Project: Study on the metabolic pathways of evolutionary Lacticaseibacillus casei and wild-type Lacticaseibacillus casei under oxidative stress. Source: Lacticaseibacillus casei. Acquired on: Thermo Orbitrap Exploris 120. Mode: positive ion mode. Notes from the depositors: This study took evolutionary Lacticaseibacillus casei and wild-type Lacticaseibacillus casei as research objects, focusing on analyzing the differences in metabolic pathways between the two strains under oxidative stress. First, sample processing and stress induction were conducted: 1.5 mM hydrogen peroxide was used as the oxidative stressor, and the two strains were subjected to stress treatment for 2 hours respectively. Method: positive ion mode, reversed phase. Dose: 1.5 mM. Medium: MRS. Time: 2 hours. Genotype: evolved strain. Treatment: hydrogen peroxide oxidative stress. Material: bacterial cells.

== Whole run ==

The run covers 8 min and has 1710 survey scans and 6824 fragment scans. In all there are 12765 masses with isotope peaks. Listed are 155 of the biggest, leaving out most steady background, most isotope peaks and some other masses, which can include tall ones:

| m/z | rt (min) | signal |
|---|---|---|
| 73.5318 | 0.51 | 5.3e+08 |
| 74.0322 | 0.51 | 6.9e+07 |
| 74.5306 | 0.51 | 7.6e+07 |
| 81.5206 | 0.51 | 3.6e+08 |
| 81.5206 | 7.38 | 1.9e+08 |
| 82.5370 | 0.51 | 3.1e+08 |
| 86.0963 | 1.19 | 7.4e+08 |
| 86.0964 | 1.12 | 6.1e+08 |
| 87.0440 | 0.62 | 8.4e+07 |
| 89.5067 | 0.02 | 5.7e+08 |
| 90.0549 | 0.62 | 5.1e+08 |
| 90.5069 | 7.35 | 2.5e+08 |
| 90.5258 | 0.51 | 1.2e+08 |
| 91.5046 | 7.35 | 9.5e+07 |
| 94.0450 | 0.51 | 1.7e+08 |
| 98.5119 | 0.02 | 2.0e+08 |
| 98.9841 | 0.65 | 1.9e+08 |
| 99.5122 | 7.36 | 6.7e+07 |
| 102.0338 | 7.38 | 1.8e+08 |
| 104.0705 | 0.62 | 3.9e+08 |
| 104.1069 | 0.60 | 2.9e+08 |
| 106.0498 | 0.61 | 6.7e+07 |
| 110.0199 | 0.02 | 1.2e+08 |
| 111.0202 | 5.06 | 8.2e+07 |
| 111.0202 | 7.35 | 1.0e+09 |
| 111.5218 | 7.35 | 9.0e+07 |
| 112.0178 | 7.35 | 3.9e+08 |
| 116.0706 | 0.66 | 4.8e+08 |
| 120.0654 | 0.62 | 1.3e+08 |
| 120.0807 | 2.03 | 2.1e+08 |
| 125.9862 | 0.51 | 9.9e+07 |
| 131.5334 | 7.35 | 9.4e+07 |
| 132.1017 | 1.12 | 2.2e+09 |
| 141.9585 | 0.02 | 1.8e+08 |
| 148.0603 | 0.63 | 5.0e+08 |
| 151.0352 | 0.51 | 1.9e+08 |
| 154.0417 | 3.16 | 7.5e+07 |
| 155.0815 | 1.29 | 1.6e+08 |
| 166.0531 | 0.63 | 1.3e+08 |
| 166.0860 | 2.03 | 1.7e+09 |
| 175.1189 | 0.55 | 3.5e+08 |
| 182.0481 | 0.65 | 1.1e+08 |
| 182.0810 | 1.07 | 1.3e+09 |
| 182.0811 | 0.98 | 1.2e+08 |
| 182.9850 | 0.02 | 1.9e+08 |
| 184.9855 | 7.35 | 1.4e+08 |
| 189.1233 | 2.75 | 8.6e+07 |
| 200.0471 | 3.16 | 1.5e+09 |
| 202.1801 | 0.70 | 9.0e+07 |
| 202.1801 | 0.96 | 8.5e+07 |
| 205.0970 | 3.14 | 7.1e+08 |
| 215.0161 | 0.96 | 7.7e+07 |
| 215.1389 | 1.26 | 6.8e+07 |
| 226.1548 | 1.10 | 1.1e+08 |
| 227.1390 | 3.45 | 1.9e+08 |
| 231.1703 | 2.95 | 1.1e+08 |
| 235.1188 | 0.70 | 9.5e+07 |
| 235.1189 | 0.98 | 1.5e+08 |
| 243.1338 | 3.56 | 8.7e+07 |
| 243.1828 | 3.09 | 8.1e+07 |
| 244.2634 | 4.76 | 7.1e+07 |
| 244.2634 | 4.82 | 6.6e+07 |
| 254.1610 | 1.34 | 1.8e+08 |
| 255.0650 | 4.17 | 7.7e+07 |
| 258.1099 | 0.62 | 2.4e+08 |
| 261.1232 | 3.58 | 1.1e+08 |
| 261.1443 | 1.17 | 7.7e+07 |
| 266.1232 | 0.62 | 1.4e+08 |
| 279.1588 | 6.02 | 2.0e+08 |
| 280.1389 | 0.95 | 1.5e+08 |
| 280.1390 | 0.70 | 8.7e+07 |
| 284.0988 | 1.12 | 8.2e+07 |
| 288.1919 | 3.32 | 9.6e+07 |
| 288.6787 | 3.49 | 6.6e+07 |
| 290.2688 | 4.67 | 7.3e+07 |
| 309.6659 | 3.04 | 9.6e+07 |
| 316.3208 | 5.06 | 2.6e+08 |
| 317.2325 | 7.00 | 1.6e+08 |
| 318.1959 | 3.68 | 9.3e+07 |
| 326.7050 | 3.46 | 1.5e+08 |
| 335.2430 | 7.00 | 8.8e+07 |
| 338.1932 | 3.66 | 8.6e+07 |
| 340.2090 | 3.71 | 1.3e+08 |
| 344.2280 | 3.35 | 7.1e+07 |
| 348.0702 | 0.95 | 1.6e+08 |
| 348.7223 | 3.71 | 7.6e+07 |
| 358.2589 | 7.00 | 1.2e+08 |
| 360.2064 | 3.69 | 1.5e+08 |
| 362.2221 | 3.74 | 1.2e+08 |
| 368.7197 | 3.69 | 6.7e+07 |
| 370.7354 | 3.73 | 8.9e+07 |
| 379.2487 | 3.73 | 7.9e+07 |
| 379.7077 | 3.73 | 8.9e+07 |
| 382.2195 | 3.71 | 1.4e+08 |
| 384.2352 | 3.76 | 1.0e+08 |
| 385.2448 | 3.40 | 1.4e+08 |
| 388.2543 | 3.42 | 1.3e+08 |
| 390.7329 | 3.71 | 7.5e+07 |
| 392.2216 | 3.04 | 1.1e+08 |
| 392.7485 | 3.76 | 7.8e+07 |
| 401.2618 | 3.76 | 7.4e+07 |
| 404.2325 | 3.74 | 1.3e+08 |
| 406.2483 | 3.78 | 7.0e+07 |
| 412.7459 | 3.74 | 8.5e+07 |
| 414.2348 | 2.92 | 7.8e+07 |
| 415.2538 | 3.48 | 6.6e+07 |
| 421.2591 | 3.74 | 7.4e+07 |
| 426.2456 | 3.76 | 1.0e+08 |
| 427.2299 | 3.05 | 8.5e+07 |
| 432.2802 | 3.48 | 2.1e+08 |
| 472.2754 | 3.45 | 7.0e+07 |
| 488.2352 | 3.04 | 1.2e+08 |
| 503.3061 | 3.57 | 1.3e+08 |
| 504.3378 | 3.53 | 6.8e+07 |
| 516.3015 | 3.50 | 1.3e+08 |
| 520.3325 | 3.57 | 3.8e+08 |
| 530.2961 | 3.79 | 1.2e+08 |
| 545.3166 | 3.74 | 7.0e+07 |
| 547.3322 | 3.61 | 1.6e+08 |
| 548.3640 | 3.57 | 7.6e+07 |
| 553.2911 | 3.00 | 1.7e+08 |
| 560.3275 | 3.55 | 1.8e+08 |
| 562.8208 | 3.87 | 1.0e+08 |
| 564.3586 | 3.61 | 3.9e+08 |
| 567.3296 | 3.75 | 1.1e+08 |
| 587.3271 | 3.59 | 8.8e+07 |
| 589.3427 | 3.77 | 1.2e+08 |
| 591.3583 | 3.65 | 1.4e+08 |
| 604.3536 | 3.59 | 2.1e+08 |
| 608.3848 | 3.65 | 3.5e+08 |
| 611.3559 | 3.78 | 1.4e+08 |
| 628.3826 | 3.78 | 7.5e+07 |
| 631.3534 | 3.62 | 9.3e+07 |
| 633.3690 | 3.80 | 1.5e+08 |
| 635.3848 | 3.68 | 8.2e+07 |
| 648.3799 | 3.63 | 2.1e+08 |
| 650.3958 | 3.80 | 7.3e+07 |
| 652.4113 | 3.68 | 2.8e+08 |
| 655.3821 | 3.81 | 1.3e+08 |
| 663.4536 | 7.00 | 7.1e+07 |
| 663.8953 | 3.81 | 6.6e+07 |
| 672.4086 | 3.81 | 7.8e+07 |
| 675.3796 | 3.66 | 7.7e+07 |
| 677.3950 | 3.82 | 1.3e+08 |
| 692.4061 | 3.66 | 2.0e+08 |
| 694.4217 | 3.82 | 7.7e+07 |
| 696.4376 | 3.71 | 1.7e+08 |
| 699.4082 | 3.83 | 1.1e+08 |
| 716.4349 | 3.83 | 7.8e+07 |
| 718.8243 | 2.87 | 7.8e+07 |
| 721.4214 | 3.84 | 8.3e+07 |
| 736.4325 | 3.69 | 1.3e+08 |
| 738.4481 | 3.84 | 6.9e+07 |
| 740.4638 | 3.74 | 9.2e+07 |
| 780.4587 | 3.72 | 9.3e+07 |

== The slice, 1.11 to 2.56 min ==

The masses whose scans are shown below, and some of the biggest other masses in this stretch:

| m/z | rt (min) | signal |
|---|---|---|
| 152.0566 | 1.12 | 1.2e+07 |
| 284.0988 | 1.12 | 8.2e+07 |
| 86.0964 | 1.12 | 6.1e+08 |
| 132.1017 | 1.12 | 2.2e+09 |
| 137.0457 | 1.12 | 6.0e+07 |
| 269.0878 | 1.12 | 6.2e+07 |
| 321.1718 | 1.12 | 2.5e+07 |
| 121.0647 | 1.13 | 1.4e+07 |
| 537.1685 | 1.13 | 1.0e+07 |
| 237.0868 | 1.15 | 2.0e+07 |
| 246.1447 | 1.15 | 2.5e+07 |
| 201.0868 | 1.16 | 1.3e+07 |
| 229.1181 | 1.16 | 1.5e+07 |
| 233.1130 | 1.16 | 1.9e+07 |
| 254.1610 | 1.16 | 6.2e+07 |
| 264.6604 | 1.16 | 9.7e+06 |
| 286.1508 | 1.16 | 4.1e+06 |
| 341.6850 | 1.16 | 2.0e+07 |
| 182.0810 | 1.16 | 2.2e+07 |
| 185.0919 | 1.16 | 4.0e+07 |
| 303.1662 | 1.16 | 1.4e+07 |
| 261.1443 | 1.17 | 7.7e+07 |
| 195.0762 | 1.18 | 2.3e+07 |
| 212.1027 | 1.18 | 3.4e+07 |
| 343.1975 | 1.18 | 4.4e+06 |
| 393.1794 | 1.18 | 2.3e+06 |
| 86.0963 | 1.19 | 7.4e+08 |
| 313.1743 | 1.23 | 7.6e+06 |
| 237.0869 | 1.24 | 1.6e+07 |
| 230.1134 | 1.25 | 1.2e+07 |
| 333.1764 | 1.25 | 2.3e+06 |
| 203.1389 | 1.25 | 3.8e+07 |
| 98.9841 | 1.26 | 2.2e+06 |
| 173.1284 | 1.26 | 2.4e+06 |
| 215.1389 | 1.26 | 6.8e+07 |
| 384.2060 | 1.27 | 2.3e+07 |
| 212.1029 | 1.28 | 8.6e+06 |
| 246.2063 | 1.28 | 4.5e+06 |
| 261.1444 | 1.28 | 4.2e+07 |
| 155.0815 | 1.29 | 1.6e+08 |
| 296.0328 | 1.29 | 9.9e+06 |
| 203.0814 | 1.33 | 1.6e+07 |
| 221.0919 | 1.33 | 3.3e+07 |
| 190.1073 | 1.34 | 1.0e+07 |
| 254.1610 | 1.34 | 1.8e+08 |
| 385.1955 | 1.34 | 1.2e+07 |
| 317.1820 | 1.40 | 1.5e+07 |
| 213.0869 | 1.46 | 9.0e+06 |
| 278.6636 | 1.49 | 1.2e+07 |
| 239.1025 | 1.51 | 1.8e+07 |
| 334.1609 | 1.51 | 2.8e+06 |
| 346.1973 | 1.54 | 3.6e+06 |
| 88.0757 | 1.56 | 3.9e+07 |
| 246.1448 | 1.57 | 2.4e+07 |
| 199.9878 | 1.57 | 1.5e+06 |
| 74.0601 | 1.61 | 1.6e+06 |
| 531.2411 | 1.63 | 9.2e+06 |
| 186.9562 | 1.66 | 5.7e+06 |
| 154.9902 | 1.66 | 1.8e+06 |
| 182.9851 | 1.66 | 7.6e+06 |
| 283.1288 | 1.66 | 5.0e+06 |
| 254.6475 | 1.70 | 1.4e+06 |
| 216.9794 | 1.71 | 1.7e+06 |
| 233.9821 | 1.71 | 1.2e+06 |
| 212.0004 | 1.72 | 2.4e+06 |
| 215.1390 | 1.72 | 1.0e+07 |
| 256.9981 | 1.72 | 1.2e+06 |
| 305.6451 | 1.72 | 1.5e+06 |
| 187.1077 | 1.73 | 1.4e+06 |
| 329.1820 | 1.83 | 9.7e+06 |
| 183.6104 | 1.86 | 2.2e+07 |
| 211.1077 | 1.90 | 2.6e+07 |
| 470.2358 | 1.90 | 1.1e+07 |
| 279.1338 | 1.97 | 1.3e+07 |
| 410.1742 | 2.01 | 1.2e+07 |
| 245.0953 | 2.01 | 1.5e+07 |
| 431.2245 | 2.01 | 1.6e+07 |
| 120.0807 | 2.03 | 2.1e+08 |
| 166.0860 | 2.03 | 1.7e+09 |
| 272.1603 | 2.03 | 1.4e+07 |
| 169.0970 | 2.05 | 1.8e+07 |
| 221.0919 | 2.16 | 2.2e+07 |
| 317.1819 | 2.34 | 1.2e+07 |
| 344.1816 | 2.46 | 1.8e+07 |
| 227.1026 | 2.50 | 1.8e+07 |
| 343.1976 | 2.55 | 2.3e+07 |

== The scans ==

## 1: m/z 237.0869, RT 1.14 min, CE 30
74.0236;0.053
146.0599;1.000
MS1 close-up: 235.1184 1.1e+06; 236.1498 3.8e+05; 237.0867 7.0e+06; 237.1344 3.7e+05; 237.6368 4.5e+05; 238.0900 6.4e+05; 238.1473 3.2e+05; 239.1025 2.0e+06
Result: Ion formula C11H13N2O4+; adduct and structure open. Confidence 0.99.
Structure candidates for C11H12N2O4 [M+H]+, most likely first:
- 3-(3-hydroxy-2-oxo-2,3-dihydro-1H-indol-3-yl)-alanine, NC(CC1(O)C(=O)Nc2ccccc21)C(=O)O: 0.34
- O=C(O)C(Cc1c[nH]c2ccc(O)cc12)NO: 0.06
- Formylkynurenine, NC(CC(=O)c1ccccc1NC=O)C(=O)O: 0.04
- none of these: 0.56

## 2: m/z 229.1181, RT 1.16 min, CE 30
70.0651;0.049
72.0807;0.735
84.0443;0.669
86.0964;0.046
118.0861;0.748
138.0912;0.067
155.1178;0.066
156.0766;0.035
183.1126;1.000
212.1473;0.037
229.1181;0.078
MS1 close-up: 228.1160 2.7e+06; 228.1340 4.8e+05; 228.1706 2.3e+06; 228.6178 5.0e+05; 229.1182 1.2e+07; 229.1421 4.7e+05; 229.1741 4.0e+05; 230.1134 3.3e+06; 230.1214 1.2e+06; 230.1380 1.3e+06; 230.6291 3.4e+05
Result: Ion formula C10H17N2O4+; adduct and structure open. Confidence 1.00. Class: Carboxylic acids and derivatives.

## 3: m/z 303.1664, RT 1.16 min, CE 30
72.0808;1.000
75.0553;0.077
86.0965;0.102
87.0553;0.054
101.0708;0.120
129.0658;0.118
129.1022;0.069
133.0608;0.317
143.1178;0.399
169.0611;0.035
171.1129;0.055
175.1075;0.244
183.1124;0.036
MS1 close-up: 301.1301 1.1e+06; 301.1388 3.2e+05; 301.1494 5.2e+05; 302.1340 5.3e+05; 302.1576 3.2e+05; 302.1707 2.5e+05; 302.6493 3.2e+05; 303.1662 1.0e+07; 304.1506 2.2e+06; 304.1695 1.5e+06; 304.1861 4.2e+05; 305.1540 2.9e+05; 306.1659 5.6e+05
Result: Likely formula C12H22N4O5 ([M+H]+, ion C12H23N4O5+). Confidence 1.00.

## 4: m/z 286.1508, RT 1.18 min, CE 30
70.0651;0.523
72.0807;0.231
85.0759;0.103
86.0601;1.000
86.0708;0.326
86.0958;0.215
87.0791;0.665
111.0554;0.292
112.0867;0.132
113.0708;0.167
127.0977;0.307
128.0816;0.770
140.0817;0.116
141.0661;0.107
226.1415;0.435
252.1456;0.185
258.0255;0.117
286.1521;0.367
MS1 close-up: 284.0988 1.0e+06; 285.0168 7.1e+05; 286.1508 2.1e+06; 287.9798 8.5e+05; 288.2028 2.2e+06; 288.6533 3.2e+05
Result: Likely formula C11H19N5O4 ([M+H]+, ion C11H20N5O4+). Confidence 0.83. Class: Carboxylic acids and derivatives.

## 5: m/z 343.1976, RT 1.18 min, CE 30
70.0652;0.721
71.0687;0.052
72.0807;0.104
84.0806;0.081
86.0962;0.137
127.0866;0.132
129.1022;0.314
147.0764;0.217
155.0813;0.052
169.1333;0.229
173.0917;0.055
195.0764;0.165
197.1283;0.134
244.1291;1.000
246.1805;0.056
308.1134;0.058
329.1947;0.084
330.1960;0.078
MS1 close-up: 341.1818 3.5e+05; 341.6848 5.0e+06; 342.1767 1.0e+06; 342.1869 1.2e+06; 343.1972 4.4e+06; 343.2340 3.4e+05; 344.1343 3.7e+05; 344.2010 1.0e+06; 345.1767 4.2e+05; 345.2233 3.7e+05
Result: Likely formula C15H26N4O5 ([M+H]+, ion C15H27N4O5+). Confidence 0.71.

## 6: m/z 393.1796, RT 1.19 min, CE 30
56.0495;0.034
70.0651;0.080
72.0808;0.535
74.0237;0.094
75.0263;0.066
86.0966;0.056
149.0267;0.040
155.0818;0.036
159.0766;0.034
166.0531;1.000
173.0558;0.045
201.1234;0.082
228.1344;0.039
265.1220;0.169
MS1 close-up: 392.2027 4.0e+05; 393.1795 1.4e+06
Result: Best ion formula, uncertain: C15H29N4O6S+. Confidence 0.85.

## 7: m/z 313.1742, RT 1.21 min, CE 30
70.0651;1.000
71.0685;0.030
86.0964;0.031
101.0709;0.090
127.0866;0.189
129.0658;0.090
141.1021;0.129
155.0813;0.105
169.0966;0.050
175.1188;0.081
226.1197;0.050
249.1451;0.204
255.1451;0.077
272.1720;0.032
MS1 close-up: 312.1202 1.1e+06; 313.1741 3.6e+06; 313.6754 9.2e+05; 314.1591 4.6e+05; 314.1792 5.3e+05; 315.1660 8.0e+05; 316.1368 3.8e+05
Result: Low-mass fragments fit 155.0813 C7H11N2O2+, 141.1021 C7H13N2O+, 127.0866 C6H11N2O+, 101.0709 C4H9N2O+, 70.0651 C4H8N+. Commonly read as 70.0651 (proline immonium), though other structures fit.

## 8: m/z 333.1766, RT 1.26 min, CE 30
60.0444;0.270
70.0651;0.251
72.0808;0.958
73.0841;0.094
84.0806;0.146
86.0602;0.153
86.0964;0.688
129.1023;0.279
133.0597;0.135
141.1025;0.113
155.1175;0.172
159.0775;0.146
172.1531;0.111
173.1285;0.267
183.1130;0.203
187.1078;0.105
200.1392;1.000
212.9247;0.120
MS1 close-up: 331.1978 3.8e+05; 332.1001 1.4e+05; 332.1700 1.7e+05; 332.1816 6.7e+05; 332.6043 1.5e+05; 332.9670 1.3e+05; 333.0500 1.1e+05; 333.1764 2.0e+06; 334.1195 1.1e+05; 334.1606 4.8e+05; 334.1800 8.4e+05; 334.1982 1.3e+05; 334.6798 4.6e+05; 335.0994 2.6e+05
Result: Low-mass fragments fit 173.1285 C8H17N2O2+, 129.1023 C6H13N2O+, 86.0964 C5H12N+, 72.0808 C4H10N+, 60.0444 C2H6NO+. Commonly read as 86.0964 (leucine or isoleucine immonium), though other structures fit.

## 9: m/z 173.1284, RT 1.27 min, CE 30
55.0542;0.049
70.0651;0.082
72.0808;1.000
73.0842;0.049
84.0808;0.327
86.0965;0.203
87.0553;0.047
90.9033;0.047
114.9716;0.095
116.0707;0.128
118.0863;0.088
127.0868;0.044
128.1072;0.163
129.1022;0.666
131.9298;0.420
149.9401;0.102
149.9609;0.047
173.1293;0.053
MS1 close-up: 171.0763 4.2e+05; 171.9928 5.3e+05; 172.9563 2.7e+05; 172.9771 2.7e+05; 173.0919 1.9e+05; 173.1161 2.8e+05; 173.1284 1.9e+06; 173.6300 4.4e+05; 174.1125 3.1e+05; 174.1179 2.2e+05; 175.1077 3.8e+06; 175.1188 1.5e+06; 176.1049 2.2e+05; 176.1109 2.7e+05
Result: Likely formula C8H16N2O2 ([M+H]+, ion C8H17N2O2+). Confidence 0.73.

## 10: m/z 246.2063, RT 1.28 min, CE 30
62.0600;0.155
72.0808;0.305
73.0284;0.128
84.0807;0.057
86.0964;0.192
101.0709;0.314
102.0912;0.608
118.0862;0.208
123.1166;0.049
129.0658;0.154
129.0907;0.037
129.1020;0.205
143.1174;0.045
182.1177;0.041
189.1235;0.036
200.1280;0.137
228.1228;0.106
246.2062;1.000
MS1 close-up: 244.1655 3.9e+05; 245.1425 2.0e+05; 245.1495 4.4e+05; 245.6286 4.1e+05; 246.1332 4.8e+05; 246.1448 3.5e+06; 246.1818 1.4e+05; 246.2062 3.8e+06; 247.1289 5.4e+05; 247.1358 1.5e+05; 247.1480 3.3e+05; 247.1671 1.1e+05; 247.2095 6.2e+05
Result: Best ion formula, uncertain: C13H28NO3+. Confidence 0.54. The spectrum may be mixed.

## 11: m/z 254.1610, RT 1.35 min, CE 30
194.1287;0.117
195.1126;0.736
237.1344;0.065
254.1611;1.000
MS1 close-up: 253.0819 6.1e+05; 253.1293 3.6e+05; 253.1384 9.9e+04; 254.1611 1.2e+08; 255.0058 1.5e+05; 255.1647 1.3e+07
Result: [M+H]+ of C11H19N5O2; a weak lead is Verpacamide A, NC(N)=NCCCC1NC(=O)C2CCCN2C1=O or something close to it. Confidence 0.60. Class: Carboxylic acids and derivatives.

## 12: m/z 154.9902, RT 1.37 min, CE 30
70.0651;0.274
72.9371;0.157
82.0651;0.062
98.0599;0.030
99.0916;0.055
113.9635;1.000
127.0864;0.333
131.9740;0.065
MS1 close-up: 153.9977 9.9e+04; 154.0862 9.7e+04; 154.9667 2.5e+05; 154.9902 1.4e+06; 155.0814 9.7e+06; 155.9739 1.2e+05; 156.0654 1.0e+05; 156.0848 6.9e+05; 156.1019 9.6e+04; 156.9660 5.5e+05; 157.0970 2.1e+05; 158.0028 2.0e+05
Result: Likely iron adduct ion: FeC4H7N2O+. Confidence 0.95. The spectrum may be mixed.

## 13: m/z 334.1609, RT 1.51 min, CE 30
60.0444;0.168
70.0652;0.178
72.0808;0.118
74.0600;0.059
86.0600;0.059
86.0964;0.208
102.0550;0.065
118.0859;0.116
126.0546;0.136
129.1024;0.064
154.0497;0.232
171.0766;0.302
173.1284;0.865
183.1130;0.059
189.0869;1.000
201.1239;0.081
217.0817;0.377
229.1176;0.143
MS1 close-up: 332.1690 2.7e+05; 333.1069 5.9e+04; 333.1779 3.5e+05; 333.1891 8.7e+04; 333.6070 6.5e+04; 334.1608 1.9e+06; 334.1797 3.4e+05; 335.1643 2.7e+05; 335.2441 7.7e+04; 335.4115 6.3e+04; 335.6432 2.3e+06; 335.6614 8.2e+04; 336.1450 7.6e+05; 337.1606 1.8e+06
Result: [M+H]+ of C13H23N3O7; a weak lead is Ser-Glu-Val, CC(C)C(NC(=O)C(CCC(=O)O)NC(=O)C(N)CO)C(=O)O or something close to it. Confidence 0.50.
Structure candidates for C13H23N3O7 [M+H]+, most likely first:
- Ser-Glu-Val, CC(C)C(NC(=O)C(CCC(=O)O)NC(=O)C(N)CO)C(=O)O: 0.23
- Asp-Thr-Val, CC(C)C(NC(=O)C(NC(=O)C(N)CC(=O)O)C(C)O)C(=O)O: 0.04
- none of these: 0.73

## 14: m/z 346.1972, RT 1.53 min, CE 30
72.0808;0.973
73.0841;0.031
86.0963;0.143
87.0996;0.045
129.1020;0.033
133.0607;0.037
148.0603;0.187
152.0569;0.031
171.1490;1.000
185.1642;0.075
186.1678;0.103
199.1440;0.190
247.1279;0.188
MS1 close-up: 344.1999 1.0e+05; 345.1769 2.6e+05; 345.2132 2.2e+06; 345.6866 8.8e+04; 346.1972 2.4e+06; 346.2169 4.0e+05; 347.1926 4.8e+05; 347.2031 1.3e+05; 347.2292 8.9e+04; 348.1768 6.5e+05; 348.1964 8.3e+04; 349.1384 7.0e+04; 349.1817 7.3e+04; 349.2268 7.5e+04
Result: [M+H]+ of C15H27N3O6; a weak lead is Val-Val-Glu, CC(C)C(N)C(=O)NC(C(=O)NC(CCC(=O)O)C(=O)O)C(C)C or something close to it. Confidence 0.64. Class: Polypeptides.

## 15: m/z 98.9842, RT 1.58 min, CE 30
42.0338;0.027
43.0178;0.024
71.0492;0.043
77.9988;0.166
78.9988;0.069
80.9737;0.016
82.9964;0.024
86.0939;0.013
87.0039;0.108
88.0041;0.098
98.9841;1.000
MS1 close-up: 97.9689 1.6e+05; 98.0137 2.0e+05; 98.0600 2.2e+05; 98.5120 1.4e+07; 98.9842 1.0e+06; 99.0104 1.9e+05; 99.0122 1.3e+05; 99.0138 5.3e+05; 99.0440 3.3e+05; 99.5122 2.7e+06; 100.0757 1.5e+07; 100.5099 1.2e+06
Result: No confident match or formula. The spectrum may be mixed.

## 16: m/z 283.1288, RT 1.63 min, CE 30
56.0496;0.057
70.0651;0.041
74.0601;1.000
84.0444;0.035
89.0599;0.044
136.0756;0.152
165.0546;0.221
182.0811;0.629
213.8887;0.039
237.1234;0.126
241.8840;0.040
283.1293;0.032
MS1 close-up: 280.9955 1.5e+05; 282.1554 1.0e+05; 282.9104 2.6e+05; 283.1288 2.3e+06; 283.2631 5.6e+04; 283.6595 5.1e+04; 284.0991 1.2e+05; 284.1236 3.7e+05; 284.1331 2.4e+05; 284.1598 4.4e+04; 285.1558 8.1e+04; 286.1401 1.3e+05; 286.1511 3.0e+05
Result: [M+H]+ of C13H18N2O5; probably Thr-Tyr, CC(O)C(N)C(=O)NC(Cc1ccc(O)cc1)C(=O)O or a near isomer. Confidence 0.76. Class: Carboxylic acids and derivatives.

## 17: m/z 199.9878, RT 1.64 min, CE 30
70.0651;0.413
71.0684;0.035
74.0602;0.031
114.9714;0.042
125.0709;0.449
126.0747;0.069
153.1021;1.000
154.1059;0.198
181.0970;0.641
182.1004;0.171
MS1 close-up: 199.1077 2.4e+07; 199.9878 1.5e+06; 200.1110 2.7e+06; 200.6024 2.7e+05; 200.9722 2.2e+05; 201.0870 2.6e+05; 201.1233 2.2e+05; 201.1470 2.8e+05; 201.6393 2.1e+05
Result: Likely metal adduct ion. This scan alone may not settle the call. Confidence 0.72. The spectrum may be mixed.

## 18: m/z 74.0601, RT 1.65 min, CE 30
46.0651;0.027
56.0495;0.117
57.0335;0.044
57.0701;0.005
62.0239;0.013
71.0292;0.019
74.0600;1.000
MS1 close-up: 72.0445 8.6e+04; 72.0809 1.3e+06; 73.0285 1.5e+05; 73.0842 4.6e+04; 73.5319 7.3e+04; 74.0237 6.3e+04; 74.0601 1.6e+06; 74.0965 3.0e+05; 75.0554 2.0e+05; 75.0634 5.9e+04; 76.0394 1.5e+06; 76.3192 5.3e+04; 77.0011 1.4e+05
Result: Likely formula C3H7NO ([M+H]+, ion C3H8NO+). Confidence 0.95.
Structure candidates for C3H7NO [M+H]+, most likely first:
- Aminoacetone, CC(=O)CN: 0.35
- Propanamide, CCC(N)=O: 0.04
- 3-Aminopropanal, NCCC=O: 0.03
- none of these: 0.58

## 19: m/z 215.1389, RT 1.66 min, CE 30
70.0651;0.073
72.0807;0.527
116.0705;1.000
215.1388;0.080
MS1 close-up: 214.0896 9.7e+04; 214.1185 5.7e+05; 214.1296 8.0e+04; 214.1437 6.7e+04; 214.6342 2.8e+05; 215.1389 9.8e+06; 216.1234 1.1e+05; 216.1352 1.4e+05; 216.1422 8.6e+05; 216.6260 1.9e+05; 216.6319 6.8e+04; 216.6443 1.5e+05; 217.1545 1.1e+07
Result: [M+H]+ of C10H18N2O3; probably Valylproline, CC(C)C(N)C(=O)N1CCCC1C(=O)O or a near isomer. Confidence 0.77. Class: Carboxylic acids and derivatives.

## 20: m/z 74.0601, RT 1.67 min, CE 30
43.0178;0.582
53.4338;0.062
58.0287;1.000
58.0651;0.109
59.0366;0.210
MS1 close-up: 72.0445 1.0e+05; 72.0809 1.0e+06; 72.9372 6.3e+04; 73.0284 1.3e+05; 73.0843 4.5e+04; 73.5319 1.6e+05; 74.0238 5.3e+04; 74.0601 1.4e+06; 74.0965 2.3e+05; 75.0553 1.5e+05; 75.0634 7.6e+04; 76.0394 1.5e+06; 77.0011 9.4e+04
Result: [M+H]+ of C3H7NO; a weak lead is N-Methylacetamide, CNC(C)=O or something close to it. Confidence 0.51. Class: Carboxylic acids and derivatives.
Structure candidates for C3H7NO [M+H]+, most likely first:
- N-Methylacetamide, CNC(C)=O: 0.46
- none of these: 0.54

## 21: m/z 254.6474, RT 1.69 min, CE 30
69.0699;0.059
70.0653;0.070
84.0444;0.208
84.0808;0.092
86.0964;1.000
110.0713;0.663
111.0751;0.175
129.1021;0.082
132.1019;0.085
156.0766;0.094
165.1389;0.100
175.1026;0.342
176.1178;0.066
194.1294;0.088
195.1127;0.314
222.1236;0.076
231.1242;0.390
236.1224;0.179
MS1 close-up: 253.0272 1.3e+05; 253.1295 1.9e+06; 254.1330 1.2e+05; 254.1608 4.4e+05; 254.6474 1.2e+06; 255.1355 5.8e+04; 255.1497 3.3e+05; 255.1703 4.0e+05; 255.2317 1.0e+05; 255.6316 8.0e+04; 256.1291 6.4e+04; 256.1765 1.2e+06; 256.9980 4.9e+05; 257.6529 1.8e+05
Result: Not annotated. The spectrum may be mixed.

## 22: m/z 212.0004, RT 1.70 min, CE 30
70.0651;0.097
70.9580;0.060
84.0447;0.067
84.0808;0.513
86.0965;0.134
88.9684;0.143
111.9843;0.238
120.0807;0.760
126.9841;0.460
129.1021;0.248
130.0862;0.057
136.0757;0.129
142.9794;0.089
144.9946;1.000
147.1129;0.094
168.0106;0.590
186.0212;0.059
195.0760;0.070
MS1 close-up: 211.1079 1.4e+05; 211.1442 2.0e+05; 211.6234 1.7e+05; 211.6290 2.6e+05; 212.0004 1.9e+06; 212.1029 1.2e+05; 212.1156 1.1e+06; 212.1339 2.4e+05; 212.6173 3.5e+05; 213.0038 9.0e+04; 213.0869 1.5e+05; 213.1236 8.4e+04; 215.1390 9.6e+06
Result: Likely iron adduct ion: FeC7H10NO3+. Confidence 0.93. The spectrum may be mixed.

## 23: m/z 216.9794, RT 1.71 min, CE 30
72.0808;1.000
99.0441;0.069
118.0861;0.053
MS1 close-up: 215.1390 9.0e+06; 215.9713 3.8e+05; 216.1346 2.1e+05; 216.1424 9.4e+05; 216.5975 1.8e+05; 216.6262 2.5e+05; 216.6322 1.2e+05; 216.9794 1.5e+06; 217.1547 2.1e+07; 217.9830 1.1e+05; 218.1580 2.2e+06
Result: No annotation. The spectrum may be mixed.

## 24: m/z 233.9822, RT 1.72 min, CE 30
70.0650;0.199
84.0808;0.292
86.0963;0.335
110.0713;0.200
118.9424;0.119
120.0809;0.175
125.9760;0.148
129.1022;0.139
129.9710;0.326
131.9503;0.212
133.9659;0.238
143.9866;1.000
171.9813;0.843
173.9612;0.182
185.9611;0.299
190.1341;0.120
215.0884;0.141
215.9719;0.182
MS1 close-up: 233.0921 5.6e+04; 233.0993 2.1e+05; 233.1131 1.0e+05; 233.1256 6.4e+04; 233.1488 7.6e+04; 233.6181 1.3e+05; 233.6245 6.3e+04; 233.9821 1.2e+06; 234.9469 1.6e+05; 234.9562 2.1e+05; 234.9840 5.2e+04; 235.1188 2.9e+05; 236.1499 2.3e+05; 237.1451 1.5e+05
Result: Likely inorganic or metal-containing ion. Confidence 0.80.

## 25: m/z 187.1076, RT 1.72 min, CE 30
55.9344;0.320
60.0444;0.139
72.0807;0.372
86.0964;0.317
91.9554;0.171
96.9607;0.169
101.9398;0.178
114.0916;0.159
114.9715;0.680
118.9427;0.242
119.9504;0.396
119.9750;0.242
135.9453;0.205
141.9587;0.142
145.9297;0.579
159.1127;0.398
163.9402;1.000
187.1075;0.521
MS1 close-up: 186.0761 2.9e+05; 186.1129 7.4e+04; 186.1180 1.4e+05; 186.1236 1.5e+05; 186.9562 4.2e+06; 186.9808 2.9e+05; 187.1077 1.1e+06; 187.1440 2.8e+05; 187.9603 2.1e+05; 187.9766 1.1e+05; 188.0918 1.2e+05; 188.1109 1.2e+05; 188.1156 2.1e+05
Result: Best ion formula, uncertain: C8H15N2O3+. Possibly formed in the source. Much of the strong signal is not assigned to this ion. The spectrum may be mixed.

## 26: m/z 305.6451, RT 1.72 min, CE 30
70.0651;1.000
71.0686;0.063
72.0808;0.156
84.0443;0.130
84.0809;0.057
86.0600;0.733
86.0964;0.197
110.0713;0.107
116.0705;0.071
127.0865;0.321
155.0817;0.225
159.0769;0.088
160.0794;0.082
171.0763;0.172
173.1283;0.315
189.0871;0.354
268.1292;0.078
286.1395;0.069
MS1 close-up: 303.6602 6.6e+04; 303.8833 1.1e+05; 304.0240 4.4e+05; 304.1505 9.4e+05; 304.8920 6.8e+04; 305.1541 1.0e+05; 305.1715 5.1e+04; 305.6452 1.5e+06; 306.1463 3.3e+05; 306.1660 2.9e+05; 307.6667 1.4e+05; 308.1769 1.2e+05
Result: Low-mass fragments fit 86.0964 C5H12N+, 86.0600 C4H8NO+, 84.0443 C4H6NO+, 72.0808 C4H10N+, 70.0651 C4H8N+. Commonly read as 86.0964 (leucine or isoleucine immonium), 70.0651 (proline immonium), though other structures fit.

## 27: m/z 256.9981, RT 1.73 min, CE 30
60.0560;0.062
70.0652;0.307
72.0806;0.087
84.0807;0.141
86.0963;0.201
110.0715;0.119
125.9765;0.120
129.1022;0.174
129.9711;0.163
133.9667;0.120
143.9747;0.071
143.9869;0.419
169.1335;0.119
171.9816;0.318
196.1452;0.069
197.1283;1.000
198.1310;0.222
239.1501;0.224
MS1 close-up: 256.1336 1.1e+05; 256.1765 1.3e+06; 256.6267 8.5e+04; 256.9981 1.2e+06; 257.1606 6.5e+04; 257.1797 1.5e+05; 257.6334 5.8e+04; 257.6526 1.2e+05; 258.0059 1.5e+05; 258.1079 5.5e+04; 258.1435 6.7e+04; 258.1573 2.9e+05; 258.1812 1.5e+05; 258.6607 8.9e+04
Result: No confident match or formula.

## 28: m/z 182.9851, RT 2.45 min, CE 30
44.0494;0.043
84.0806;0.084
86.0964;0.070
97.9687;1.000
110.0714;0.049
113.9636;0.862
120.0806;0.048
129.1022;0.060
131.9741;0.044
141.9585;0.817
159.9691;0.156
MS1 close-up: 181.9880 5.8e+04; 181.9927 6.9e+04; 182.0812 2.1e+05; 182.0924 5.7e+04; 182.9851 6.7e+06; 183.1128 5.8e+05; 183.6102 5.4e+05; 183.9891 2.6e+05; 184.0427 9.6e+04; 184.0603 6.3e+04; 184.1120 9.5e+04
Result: Likely inorganic or metal-containing ion. Confidence 0.80.

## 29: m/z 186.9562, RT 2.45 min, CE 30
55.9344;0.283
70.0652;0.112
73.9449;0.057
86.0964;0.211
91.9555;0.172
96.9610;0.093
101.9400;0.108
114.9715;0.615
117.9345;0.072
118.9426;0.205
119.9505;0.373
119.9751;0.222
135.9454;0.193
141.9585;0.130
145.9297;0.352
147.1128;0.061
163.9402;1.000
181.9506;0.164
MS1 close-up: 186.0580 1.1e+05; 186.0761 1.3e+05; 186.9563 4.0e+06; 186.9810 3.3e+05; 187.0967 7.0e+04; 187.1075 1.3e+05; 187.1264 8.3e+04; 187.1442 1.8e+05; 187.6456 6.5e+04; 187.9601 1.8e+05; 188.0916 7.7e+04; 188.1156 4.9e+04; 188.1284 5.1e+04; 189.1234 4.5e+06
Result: Likely inorganic or metal-containing ion. Confidence 0.80.

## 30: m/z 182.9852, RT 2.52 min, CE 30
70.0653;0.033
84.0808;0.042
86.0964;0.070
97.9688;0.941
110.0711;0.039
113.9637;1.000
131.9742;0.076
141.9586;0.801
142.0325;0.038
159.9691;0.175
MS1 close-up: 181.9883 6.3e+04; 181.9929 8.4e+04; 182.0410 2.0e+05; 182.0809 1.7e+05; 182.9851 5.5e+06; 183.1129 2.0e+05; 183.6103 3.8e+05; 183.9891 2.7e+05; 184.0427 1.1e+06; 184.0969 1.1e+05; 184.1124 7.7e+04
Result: Likely inorganic or metal-containing ion. Confidence 0.80.

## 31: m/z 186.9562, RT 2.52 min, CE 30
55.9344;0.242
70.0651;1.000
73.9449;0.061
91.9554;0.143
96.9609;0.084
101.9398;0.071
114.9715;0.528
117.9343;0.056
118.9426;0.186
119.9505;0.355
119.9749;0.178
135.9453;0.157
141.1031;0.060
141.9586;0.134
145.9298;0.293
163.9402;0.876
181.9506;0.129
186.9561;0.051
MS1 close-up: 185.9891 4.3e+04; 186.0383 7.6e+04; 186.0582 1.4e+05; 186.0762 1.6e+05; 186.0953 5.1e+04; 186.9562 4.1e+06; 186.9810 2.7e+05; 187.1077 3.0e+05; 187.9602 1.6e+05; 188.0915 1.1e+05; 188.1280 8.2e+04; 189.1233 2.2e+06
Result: Likely inorganic or metal-containing ion. Confidence 0.80.

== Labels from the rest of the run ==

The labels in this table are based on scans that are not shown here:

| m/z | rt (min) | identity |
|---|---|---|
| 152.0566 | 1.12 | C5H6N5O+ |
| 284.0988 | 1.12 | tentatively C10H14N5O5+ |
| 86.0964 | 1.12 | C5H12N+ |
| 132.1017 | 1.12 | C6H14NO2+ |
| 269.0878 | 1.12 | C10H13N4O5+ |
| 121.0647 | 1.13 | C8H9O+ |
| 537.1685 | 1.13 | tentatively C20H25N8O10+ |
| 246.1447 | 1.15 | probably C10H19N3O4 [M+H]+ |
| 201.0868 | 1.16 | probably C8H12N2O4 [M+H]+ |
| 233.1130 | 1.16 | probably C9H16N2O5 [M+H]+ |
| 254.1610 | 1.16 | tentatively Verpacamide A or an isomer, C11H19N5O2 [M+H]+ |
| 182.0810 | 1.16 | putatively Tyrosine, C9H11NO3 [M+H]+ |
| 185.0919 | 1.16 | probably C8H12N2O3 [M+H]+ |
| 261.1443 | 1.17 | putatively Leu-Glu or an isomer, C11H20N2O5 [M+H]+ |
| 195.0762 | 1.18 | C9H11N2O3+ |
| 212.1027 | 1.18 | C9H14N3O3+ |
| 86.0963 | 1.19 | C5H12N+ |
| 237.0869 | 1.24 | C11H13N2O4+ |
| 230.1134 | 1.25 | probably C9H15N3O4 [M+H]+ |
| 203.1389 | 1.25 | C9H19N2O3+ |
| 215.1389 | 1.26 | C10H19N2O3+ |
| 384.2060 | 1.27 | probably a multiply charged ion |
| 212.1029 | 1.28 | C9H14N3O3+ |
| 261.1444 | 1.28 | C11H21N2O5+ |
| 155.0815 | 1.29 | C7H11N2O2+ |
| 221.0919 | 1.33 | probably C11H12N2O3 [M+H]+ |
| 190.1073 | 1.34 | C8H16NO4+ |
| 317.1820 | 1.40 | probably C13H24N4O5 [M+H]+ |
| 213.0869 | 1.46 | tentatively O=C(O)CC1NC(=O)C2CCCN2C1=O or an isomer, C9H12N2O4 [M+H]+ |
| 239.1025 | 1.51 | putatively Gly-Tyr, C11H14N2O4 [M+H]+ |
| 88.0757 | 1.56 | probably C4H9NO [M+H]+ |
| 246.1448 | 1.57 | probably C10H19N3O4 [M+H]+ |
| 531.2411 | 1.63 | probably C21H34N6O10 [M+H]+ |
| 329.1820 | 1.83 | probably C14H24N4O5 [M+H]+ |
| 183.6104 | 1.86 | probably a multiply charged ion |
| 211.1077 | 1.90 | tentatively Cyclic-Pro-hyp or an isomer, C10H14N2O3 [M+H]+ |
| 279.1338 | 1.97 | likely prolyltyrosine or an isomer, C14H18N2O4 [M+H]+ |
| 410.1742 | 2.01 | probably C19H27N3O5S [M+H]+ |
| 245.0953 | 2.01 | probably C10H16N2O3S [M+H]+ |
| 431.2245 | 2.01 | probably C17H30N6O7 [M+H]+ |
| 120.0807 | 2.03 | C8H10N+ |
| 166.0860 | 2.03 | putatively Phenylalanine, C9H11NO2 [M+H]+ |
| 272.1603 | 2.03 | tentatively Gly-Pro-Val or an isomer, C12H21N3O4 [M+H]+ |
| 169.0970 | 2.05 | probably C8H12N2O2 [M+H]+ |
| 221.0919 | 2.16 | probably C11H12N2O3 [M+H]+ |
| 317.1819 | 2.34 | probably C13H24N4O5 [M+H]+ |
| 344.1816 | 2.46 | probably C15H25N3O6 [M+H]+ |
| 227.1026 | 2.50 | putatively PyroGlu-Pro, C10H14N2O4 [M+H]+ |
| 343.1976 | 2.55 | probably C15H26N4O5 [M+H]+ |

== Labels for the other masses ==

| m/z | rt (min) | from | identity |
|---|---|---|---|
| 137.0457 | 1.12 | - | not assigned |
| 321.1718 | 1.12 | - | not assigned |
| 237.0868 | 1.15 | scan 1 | C11H13N2O4+ |
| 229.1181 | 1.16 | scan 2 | C10H17N2O4+ |
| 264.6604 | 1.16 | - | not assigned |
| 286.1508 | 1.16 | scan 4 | probably C11H19N5O4 [M+H]+ |
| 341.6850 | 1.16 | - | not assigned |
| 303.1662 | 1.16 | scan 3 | probably C12H22N4O5 [M+H]+ |
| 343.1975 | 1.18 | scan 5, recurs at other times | probably C15H26N4O5 [M+H]+ (perhaps background, or a peak's tail) |
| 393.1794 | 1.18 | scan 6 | tentatively C15H29N4O6S+ |
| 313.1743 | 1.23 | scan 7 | not assigned |
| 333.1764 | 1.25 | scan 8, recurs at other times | not assigned (perhaps background, or a peak's tail) |
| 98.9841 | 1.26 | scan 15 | not assigned |
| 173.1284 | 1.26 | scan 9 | probably C8H16N2O2 [M+H]+ |
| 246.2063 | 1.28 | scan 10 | tentatively C13H28NO3+ (the spectrum may be mixed) |
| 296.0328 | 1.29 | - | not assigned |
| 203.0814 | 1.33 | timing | probably [M+H-H2O]+ of the molecule that gives 221.0919 (C11H12N2O3) |
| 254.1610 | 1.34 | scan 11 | tentatively Verpacamide A or an isomer, C11H19N5O2 [M+H]+ |
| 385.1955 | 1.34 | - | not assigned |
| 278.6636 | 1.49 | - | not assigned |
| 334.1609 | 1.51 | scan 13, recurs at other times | tentatively Ser-Glu-Val or an isomer, C13H23N3O7 [M+H]+ (perhaps background, or a peak's tail) |
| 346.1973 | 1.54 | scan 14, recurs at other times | tentatively Val-Val-Glu or an isomer, C15H27N3O6 [M+H]+ (perhaps background, or a peak's tail) |
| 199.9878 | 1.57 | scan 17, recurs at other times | probably a metal adduct ion (perhaps background, or a peak's tail) |
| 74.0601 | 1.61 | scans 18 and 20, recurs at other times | tentatively N-Methylacetamide or an isomer, C3H7NO [M+H]+ (perhaps background, or a peak's tail) |
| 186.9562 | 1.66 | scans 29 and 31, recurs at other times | probably an inorganic or metal-containing ion (perhaps background, or a peak's tail) |
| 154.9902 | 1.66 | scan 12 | probably an iron adduct ion |
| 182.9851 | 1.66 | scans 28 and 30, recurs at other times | probably an inorganic or metal-containing ion (perhaps background, or a peak's tail) |
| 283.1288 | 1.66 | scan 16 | likely Thr-Tyr or an isomer, C13H18N2O5 [M+H]+ |
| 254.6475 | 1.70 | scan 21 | not assigned |
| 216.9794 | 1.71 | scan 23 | not assigned |
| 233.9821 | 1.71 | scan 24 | probably an inorganic or metal-containing ion |
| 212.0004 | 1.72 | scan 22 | probably an iron adduct ion |
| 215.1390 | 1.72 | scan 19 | likely Valylproline or an isomer, C10H18N2O3 [M+H]+ |
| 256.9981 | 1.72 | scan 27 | not assigned |
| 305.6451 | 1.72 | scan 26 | not assigned |
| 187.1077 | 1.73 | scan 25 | tentatively C8H15N2O3+ (the spectrum may be mixed) |
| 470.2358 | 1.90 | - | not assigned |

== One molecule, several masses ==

- At 1.33 min, 2 masses probably come from one molecule, C11H12N2O3: 221.0919 [M+H]+ and 203.0814 [M+H-H2O]+.